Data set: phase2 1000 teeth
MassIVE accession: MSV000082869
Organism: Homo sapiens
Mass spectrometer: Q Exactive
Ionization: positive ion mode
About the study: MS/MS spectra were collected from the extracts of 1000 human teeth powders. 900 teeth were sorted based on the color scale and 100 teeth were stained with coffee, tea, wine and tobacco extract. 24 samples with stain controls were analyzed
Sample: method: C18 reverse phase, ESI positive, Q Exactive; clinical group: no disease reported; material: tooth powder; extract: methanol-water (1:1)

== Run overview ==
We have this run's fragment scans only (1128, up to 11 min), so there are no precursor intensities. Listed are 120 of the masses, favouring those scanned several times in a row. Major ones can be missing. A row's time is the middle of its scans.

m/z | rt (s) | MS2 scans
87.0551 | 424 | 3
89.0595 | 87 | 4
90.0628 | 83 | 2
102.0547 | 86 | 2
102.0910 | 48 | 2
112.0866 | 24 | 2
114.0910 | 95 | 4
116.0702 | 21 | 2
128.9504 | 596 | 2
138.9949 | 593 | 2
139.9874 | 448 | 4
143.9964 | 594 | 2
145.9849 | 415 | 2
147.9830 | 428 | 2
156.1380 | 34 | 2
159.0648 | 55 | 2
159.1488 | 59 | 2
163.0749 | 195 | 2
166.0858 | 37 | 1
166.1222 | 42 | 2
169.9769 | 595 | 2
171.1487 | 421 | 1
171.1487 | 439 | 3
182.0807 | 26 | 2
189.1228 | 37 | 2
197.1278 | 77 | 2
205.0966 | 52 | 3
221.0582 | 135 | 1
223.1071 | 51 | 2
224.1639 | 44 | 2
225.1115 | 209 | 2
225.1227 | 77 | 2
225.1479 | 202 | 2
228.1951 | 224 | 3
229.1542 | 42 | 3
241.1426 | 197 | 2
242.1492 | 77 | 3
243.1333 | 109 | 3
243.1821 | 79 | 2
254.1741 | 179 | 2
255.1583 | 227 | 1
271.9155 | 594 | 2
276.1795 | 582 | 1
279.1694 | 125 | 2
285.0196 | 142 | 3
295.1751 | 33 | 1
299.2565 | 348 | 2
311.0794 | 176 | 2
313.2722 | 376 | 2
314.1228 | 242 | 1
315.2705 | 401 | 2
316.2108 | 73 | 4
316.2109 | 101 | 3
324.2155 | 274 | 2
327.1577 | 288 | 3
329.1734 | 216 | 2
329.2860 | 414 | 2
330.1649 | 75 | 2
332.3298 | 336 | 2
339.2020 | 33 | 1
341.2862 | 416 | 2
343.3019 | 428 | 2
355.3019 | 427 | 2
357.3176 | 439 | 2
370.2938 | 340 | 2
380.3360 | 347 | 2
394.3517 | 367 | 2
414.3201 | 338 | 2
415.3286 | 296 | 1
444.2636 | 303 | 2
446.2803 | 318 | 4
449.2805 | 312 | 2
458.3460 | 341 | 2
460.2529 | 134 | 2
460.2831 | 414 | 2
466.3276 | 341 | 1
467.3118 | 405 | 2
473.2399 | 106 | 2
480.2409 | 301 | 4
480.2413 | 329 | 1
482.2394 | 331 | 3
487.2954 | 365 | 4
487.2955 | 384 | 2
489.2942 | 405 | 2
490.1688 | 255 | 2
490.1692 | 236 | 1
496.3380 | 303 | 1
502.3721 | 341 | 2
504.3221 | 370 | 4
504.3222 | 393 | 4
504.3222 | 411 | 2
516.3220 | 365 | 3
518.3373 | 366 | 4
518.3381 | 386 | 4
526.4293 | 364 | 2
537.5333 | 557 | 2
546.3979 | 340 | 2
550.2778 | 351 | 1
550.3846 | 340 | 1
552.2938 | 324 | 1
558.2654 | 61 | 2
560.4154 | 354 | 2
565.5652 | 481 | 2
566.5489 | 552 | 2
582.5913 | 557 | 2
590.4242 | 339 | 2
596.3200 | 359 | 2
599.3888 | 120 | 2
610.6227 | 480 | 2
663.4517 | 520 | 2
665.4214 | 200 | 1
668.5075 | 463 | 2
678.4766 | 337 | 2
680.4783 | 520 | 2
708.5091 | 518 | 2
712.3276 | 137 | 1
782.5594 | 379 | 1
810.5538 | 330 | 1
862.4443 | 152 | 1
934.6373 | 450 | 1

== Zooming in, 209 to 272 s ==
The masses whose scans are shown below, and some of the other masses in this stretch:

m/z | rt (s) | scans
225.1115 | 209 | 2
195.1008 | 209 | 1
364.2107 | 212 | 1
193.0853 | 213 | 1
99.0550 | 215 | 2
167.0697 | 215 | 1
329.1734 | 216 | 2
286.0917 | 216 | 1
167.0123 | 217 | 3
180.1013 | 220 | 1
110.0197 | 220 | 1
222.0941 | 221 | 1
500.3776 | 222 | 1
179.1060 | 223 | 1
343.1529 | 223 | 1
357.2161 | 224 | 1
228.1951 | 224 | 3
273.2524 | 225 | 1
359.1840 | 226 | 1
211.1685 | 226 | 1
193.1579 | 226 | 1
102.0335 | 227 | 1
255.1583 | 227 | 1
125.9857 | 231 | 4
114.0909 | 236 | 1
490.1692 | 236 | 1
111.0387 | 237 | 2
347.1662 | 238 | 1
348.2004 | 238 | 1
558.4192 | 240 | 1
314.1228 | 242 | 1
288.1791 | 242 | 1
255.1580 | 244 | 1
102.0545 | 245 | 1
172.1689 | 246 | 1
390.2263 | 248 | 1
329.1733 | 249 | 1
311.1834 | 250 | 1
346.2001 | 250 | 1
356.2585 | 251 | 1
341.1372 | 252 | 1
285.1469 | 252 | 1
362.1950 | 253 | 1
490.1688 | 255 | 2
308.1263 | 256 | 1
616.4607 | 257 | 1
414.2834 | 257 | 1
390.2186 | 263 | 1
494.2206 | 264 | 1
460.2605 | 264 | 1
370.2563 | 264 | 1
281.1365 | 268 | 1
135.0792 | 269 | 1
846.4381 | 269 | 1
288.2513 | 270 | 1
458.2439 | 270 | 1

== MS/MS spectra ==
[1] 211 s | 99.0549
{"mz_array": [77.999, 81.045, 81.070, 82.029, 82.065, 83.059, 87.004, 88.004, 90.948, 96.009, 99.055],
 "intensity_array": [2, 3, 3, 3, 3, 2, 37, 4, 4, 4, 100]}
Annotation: Best ion formula, uncertain: C4H7N2O+.

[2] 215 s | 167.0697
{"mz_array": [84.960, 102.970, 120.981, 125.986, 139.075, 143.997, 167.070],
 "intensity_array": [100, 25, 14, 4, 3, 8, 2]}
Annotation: The ion is C9H11O3+. A better scan would help confirm this. Some main peaks are unassigned, so the spectrum may be mixed.

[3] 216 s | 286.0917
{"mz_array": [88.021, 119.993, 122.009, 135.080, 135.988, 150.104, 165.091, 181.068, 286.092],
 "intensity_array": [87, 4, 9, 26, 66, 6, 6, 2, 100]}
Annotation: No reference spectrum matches. Candidate ion formulas, none certain: C13H20NO2S2+ 0.37.

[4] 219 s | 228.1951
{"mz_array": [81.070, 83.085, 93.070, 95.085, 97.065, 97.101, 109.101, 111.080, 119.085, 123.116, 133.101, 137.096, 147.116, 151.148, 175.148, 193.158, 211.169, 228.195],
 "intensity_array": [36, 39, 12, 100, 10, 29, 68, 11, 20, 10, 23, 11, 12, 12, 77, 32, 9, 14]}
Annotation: The ion is C13H26NO2+. Estimated probability 1.00. Likely class: Fatty Acyls.
Peak formulas, by exact mass:
81.070 C6H9+ (loss of C7H17NO2)
83.085 C6H11+ (loss of C7H15NO2)
93.070 C7H9+
95.085 C7H11+ (loss of C6H15NO2)
97.065 C6H9O+ (loss of C7H17NO)
97.101 C7H13+ (loss of C6H13NO2)
109.101 C8H13+ (loss of C5H13NO2)
111.080 C7H11O+ (loss of C6H15NO)
119.085 C9H11+
123.116 C9H15+ (loss of C4H11NO2)
133.101 C10H13+
147.116 C11H15+
151.148 C11H19+ (loss of C2H7NO2)
175.148 C13H19+ (loss of 2 H2O + NH3)
193.158 C13H21O+ (loss of H2O + NH3)
211.169 C13H23O2+ (loss of NH3)
228.195 C13H26NO2+ precursor

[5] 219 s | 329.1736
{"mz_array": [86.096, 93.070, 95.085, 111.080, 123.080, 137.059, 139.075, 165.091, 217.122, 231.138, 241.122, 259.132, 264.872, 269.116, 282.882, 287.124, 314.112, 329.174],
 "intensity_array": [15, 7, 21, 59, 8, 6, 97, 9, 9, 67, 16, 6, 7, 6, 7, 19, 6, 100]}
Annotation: The ion is best explained as C20H25O4+.
Peak formulas, by exact mass:
93.070 C7H9+
95.085 C7H11+
111.080 C7H11O+
123.080 C8H11O+
137.059 C8H9O2+ (loss of C12H16O2)
139.075 C8H11O2+ (loss of C12H14O2)
165.091 C10H13O2+ (loss of C10H12O2)
217.122 C14H17O2+ (loss of C6H8O2)
231.138 C15H19O2+ (loss of C5H6O2)
241.122 C16H17O2+ (loss of C4H8O2)
259.132 C16H19O3+ (loss of C4H6O)
269.116 C17H17O3+ (loss of C3H8O)
329.174 C20H25O4+ precursor

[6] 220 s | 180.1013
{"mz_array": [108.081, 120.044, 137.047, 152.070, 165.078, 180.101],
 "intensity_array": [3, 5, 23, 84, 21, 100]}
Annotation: [M+H]+ of C10H13NO2; best candidate, uncertain: ethyl 4-(methylamino)benzoate, CCOC(=O)c1ccc(NC)cc1. Estimated probability 0.54. Likely class: Benzene and substituted derivatives.
Candidates for C10H13NO2 [M+H]+, with the chance of each:
ethyl 4-(methylamino)benzoate, CCOC(=O)c1ccc(NC)cc1 (0.54)
none of these (0.46)
Peak formulas, by exact mass:
120.044 C7H6NO+ (loss of C3H8O)
137.047 C7H7NO2+•
152.070 C8H10NO2+ (loss of C2H4)
165.078 C9H11NO2+•
180.101 C10H14NO2+ precursor

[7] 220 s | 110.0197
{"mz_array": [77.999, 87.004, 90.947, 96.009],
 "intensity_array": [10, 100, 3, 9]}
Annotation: Likely inorganic or metal-containing ion. A better scan would help confirm this. Estimated probability 0.90.

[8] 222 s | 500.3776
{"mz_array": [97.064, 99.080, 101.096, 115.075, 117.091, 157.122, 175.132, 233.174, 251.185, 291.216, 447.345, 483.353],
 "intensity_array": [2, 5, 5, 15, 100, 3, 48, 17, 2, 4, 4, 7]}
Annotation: Likely PPG (8), CC(O)COC(C)COC(C)COC(C)COC(C)COC(C)COC(C)COC(C)CO (C24H50O9, [M+NH4]+). Estimated probability 0.77. Likely class: Organooxygen compounds.
Candidates for C24H50O9 [M+NH4]+, with the chance of each:
PPG (8), CC(O)COC(C)COC(C)COC(C)COC(C)COC(C)COC(C)COC(C)CO (0.77)
OCCCOCCCOCCCOCCCOCCCOCCCOCCCOCCCO (0.05)
CC(O)COC(C)COC(C)COC(C)COCC(C)OCC(C)OCC(C)OCC(C)O (0.04)
none of these (0.14)
Peak formulas, by exact mass:
99.080 C6H11O+
101.096 C6H13O+
115.075 C6H11O2+
117.091 C6H13O2+
175.132 C9H19O3+
233.174 C12H25O4+
483.353 C24H51O9+ (loss of NH3)

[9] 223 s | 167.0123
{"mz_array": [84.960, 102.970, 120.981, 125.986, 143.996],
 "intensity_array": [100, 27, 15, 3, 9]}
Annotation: Likely inorganic or metal-containing ion. Estimated probability 0.80.

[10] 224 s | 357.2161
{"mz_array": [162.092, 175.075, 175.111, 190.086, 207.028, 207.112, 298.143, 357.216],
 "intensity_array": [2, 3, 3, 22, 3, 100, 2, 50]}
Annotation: C21H29N2O3+; most likely C21H28N2O3 as [M+H]+. No structure assigned. Estimated probability 0.81.
Peak formulas, by exact mass:
190.086 C11H12NO2+ (loss of C10H17NO)
207.112 C11H15N2O2+ (loss of C10H14O)
357.216 C21H29N2O3+ precursor

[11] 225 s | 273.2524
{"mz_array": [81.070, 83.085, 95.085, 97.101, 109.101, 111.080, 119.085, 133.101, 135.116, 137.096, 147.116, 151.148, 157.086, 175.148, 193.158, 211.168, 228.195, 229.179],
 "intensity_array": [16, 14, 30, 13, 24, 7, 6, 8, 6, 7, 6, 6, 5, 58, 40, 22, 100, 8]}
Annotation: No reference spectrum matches. Candidate ion formulas, none certain: C15H33N2O2+ 0.09. Losses from the precursor: C2H7N to 228.195. Small ions: 97.101 C7H13+, 83.085 C6H11+.

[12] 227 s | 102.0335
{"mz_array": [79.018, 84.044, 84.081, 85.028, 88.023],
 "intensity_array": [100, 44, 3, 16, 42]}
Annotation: Best ion formula, uncertain: C7H4N+. This ion alone may not settle the call. Some main peaks are unassigned, so the spectrum may be mixed.

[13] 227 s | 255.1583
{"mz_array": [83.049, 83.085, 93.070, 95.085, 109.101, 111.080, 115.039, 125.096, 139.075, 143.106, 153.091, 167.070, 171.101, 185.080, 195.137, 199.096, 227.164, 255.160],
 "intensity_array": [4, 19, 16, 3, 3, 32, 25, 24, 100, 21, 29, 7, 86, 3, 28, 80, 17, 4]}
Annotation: The ion is C14H23O4+. Estimated probability 0.93.
Peak formulas, by exact mass:
83.049 C5H7O+ (loss of C9H16O3)
83.085 C6H11+ (loss of C8H12O4)
93.070 C7H9+ (loss of C7H14O4)
111.080 C7H11O+ (loss of C7H12O3)
115.039 C5H7O3+ (loss of C9H16O)
125.096 C8H13O+ (loss of C6H10O3)
139.075 C8H11O2+ (loss of C6H12O2)
143.106 C8H15O2+ (loss of C6H8O2)
153.091 C9H13O2+ (loss of C5H10O2)
167.070 C9H11O3+ (loss of C5H12O)
171.101 C9H15O3+ (loss of C5H8O)
195.137 C12H19O2+ (loss of C2H4O2)
199.096 C10H15O4+ (loss of C4H8)
227.164 C13H23O3+ (loss of CO)
255.160 C14H23O4+ precursor

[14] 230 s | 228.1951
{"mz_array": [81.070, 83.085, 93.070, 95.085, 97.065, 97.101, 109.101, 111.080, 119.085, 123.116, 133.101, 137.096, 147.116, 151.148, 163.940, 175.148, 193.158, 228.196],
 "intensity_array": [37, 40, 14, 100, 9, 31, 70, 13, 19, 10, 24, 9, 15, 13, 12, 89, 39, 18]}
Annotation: The ion is C13H26NO2+. Estimated probability 1.00. Likely class: Fatty Acyls.
Peak formulas, by exact mass:
81.070 C6H9+ (loss of C7H17NO2)
83.085 C6H11+ (loss of C7H15NO2)
93.070 C7H9+
95.085 C7H11+ (loss of C6H15NO2)
97.065 C6H9O+ (loss of C7H17NO)
97.101 C7H13+ (loss of C6H13NO2)
109.101 C8H13+ (loss of C5H13NO2)
111.080 C7H11O+ (loss of C6H15NO)
119.085 C9H11+
123.116 C9H15+ (loss of C4H11NO2)
133.101 C10H13+
147.116 C11H15+
151.148 C11H19+ (loss of C2H7NO2)
175.148 C13H19+ (loss of 2 H2O + NH3)
193.158 C13H21O+ (loss of H2O + NH3)
228.196 C13H26NO2+ precursor

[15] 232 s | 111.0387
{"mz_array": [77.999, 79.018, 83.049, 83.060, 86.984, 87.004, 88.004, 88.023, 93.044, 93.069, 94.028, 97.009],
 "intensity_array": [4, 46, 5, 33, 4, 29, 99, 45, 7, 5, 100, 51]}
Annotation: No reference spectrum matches. No formula scored well.

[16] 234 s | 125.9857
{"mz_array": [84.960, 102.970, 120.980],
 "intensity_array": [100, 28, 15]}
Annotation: Reads as calcium adduct ion (CaC3H4NO2+). Estimated probability 0.65.

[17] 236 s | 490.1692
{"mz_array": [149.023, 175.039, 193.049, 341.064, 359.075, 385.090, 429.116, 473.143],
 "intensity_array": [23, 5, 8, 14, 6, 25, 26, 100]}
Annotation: C24H28NO10+; most likely C24H24O10 as [M+NH4]+. No structure assigned. Estimated probability 0.98. Likely class: Carboxylic acids and derivatives.
Candidates for C24H24O10 [M+NH4]+, with the chance of each:
O=C1OCCOCCOC(=O)c2ccc(cc2)C(=O)OCCOCCOC(=O)c2ccc1cc2 (0.22)
O=C1OCCOCCOC(=O)c2cccc(c2)C(=O)OCCOCCOC(=O)c2cccc1c2 (0.13)
O=C1OCCOCCOC(=O)c2ccccc2C(=O)OCCOCCOC(=O)c2ccccc21 (0.05)
none of these (0.60)
Peak formulas, by exact mass:
149.023 C8H5O3+
175.039 C10H7O3+
193.049 C10H9O4+
341.064 C18H13O7+ (loss of C6H15NO3)
359.075 C18H15O8+ (loss of C6H13NO2)
385.090 C20H17O8+ (loss of C4H11NO2)
429.116 C22H21O9+ (loss of C2H7NO)
473.143 C24H25O10+ (loss of NH3)

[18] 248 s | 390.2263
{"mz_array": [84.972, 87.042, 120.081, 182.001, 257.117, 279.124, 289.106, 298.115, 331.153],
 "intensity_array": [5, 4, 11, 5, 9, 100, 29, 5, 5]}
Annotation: The ion is C22H32NO5+. A better scan would help confirm this.

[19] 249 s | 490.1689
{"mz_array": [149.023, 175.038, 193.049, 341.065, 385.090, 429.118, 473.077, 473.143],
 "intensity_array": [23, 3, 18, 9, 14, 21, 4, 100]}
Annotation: C24H28NO10+; most likely C24H24O10 as [M+NH4]+. No structure assigned. Estimated probability 0.98. Likely class: Carboxylic acids and derivatives.
Candidates for C24H24O10 [M+NH4]+, with the chance of each:
O=C1OCCOCCOC(=O)c2ccc(cc2)C(=O)OCCOCCOC(=O)c2ccc1cc2 (0.22)
O=C1OCCOCCOC(=O)c2cccc(c2)C(=O)OCCOCCOC(=O)c2cccc1c2 (0.13)
O=C1OCCOCCOC(=O)c2ccccc2C(=O)OCCOCCOC(=O)c2ccccc21 (0.05)
none of these (0.60)
Peak formulas, by exact mass:
149.023 C8H5O3+
193.049 C10H9O4+
341.065 C18H13O7+ (loss of C6H15NO3)
385.090 C20H17O8+ (loss of C4H11NO2)
429.118 C22H21O9+ (loss of C2H7NO)
473.143 C24H25O10+ (loss of NH3)

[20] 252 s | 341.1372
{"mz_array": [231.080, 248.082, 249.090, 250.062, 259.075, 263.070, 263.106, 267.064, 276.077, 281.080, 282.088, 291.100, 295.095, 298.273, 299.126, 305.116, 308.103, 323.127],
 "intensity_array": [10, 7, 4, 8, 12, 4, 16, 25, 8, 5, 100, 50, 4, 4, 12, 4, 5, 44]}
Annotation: The ion is C20H21O5+. Estimated probability 1.00.
Peak formulas, by exact mass:
231.080 C17H11O+
259.075 C18H11O2+
263.106 C18H15O2+ (loss of C2H6O3)
267.064 C16H11O4+ (loss of C4H10O)
281.080 C17H13O4+ (loss of C3H8O)
282.088 C17H14O4+•
291.100 C19H15O3+
299.126 C18H19O4+ (loss of C2H2O)
305.116 C20H17O3+ (loss of 2 H2O)
323.127 C20H19O4+ (loss of H2O)

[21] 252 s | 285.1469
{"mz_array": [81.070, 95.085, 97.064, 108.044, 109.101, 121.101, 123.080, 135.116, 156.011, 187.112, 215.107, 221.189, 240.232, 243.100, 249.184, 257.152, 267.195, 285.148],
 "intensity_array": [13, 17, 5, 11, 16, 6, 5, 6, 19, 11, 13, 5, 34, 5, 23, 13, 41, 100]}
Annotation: Best ion formula, uncertain: C18H21O3+. A better scan would help confirm this.

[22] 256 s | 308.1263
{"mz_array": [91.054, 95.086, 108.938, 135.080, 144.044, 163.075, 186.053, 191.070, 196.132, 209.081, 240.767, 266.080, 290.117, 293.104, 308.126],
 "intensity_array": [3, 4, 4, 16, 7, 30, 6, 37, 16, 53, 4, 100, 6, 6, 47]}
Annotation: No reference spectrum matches. Candidate ion formulas, none certain: C11H22N3O5S+ 0.10. Losses from the precursor: C3H6 to 266.080. Small ions: 135.080 C9H11O+.

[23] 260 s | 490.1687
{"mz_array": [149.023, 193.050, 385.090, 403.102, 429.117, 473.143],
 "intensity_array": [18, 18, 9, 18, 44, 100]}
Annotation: C24H28NO10+; most likely C24H24O10 as [M+NH4]+. No structure assigned. Estimated probability 0.97. Likely class: Carboxylic acids and derivatives.
Candidates for C24H24O10 [M+NH4]+, with the chance of each:
O=C1OCCOCCOC(=O)c2ccc(cc2)C(=O)OCCOCCOC(=O)c2ccc1cc2 (0.22)
O=C1OCCOCCOC(=O)c2cccc(c2)C(=O)OCCOCCOC(=O)c2cccc1c2 (0.13)
O=C1OCCOCCOC(=O)c2ccccc2C(=O)OCCOCCOC(=O)c2ccccc21 (0.05)
none of these (0.60)
Peak formulas, by exact mass:
149.023 C8H5O3+
193.050 C10H9O4+
385.090 C20H17O8+ (loss of C4H11NO2)
403.102 C20H19O9+ (loss of C4H9NO)
429.117 C22H21O9+ (loss of C2H7NO)
473.143 C24H25O10+ (loss of NH3)

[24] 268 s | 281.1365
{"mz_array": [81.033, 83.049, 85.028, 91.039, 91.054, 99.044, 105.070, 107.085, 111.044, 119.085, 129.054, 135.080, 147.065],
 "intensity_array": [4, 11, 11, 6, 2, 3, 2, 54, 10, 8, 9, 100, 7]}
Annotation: The ion is C15H21O5+. Estimated probability 0.99.
Candidates for C15H22O6 [M+H-H2O]+, with the chance of each:
Cc1ccc(C2OC(CO)C(O)C(C(O)CO)O2)cc1C (0.09)
Cc1ccc(C2OCC(O)C(C(O)C(O)CO)O2)c(C)c1 (0.05)
none of these (0.86)
Peak formulas, by exact mass:
81.033 C5H5O+
83.049 C5H7O+ (loss of C10H14O4)
85.028 C4H5O2+ (loss of C11H16O3)
91.039 C3H7O3+ (loss of C12H14O2)
107.085 C8H11+ (loss of C7H10O5)
111.044 C6H7O2+ (loss of C9H14O3)
119.085 C9H11+ (loss of C6H10O5)
129.054 C6H9O3+ (loss of C9H12O2)
135.080 C9H11O+ (loss of C6H10O4)
147.065 C6H11O4+ (loss of C9H10O)

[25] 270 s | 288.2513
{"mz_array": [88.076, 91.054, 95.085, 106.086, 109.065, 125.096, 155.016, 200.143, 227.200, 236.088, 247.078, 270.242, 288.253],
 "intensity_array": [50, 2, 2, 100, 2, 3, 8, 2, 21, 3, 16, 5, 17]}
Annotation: [M+H]+ of C16H33NO3: Lauryl diethanolamide, CCCCCCCCCCCC(=O)N(CCO)CCO, or an isomer much like it. Estimated probability 0.97. Likely class: Fatty Acyls.
Candidates for C16H33NO3 [M+H]+, with the chance of each:
Lauryl diethanolamide, CCCCCCCCCCCC(=O)N(CCO)CCO (0.16)
none of these (0.84)
Peak formulas, by exact mass:
88.076 C4H10NO+
106.086 C4H12NO2+ (loss of C12H22O)
227.200 C14H27O2+ (loss of C2H7NO)
270.242 C16H32NO2+ (loss of H2O)
288.253 C16H34NO3+ precursor

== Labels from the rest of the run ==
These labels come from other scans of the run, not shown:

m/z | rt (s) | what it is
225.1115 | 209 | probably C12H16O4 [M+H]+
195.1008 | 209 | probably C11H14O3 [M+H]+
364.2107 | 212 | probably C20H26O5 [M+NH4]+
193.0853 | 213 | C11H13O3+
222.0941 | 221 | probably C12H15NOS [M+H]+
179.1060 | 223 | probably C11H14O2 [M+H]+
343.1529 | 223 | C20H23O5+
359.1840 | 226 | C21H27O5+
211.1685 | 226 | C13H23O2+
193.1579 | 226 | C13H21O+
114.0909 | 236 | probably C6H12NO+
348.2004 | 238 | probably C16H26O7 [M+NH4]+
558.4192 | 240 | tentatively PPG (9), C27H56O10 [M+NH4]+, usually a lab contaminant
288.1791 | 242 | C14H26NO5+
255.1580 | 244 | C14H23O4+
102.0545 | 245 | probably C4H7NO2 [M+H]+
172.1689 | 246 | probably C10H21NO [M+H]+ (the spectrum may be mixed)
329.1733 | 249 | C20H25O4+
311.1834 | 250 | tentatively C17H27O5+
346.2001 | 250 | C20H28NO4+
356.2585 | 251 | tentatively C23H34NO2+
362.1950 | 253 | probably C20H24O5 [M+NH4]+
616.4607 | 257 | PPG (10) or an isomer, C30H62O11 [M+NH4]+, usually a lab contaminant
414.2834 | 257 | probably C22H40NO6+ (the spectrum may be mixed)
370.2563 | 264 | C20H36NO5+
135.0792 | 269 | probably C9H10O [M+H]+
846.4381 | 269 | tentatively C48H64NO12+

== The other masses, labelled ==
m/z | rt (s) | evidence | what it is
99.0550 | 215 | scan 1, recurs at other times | tentatively C4H7N2O+ (perhaps background, or a peak's tail)
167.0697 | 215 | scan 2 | probably C9H11O3+ (the spectrum may be mixed)
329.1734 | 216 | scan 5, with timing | probably [M+H-H2O]+ of the molecule that gives 364.2107 (C20H26O5)
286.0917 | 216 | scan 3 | not assigned
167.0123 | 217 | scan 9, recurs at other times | probably an inorganic or metal-containing ion (perhaps background, or a peak's tail)
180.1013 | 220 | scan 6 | tentatively ethyl 4-(methylamino)benzoate, C10H13NO2 [M+H]+
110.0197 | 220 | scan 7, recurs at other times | probably an inorganic or metal-containing ion (perhaps background, or a peak's tail)
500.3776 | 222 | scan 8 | likely PPG (8), C24H50O9 [M+NH4]+, usually a lab contaminant
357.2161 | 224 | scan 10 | probably C21H28N2O3 [M+H]+
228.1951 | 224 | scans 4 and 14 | C13H26NO2+
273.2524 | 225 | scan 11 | not assigned
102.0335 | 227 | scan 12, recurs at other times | tentatively C7H4N+ (the spectrum may be mixed) (perhaps background, or a peak's tail)
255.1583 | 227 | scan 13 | C14H23O4+
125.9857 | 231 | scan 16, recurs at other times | probably a calcium adduct ion (perhaps background, or a peak's tail)
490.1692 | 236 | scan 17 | probably C24H24O10 [M+NH4]+
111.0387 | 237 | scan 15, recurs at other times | not assigned (perhaps background, or a peak's tail)
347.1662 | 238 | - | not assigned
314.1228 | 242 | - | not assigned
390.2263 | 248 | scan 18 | probably C22H32NO5+
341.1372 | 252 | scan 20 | C20H21O5+
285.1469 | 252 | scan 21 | tentatively C18H21O3+
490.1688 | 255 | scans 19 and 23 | probably C24H24O10 [M+NH4]+
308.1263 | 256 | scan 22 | not assigned
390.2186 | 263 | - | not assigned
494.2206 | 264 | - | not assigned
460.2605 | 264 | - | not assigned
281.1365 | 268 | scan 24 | C15H21O5+
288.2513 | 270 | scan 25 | Lauryl diethanolamide or an isomer, C16H33NO3 [M+H]+, usually a lab contaminant
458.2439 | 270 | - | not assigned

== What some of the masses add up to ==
- At 212 s, 2 masses probably come from one molecule, C20H26O5: 364.2107 [M+NH4]+ and 329.1734 [M+H-H2O]+.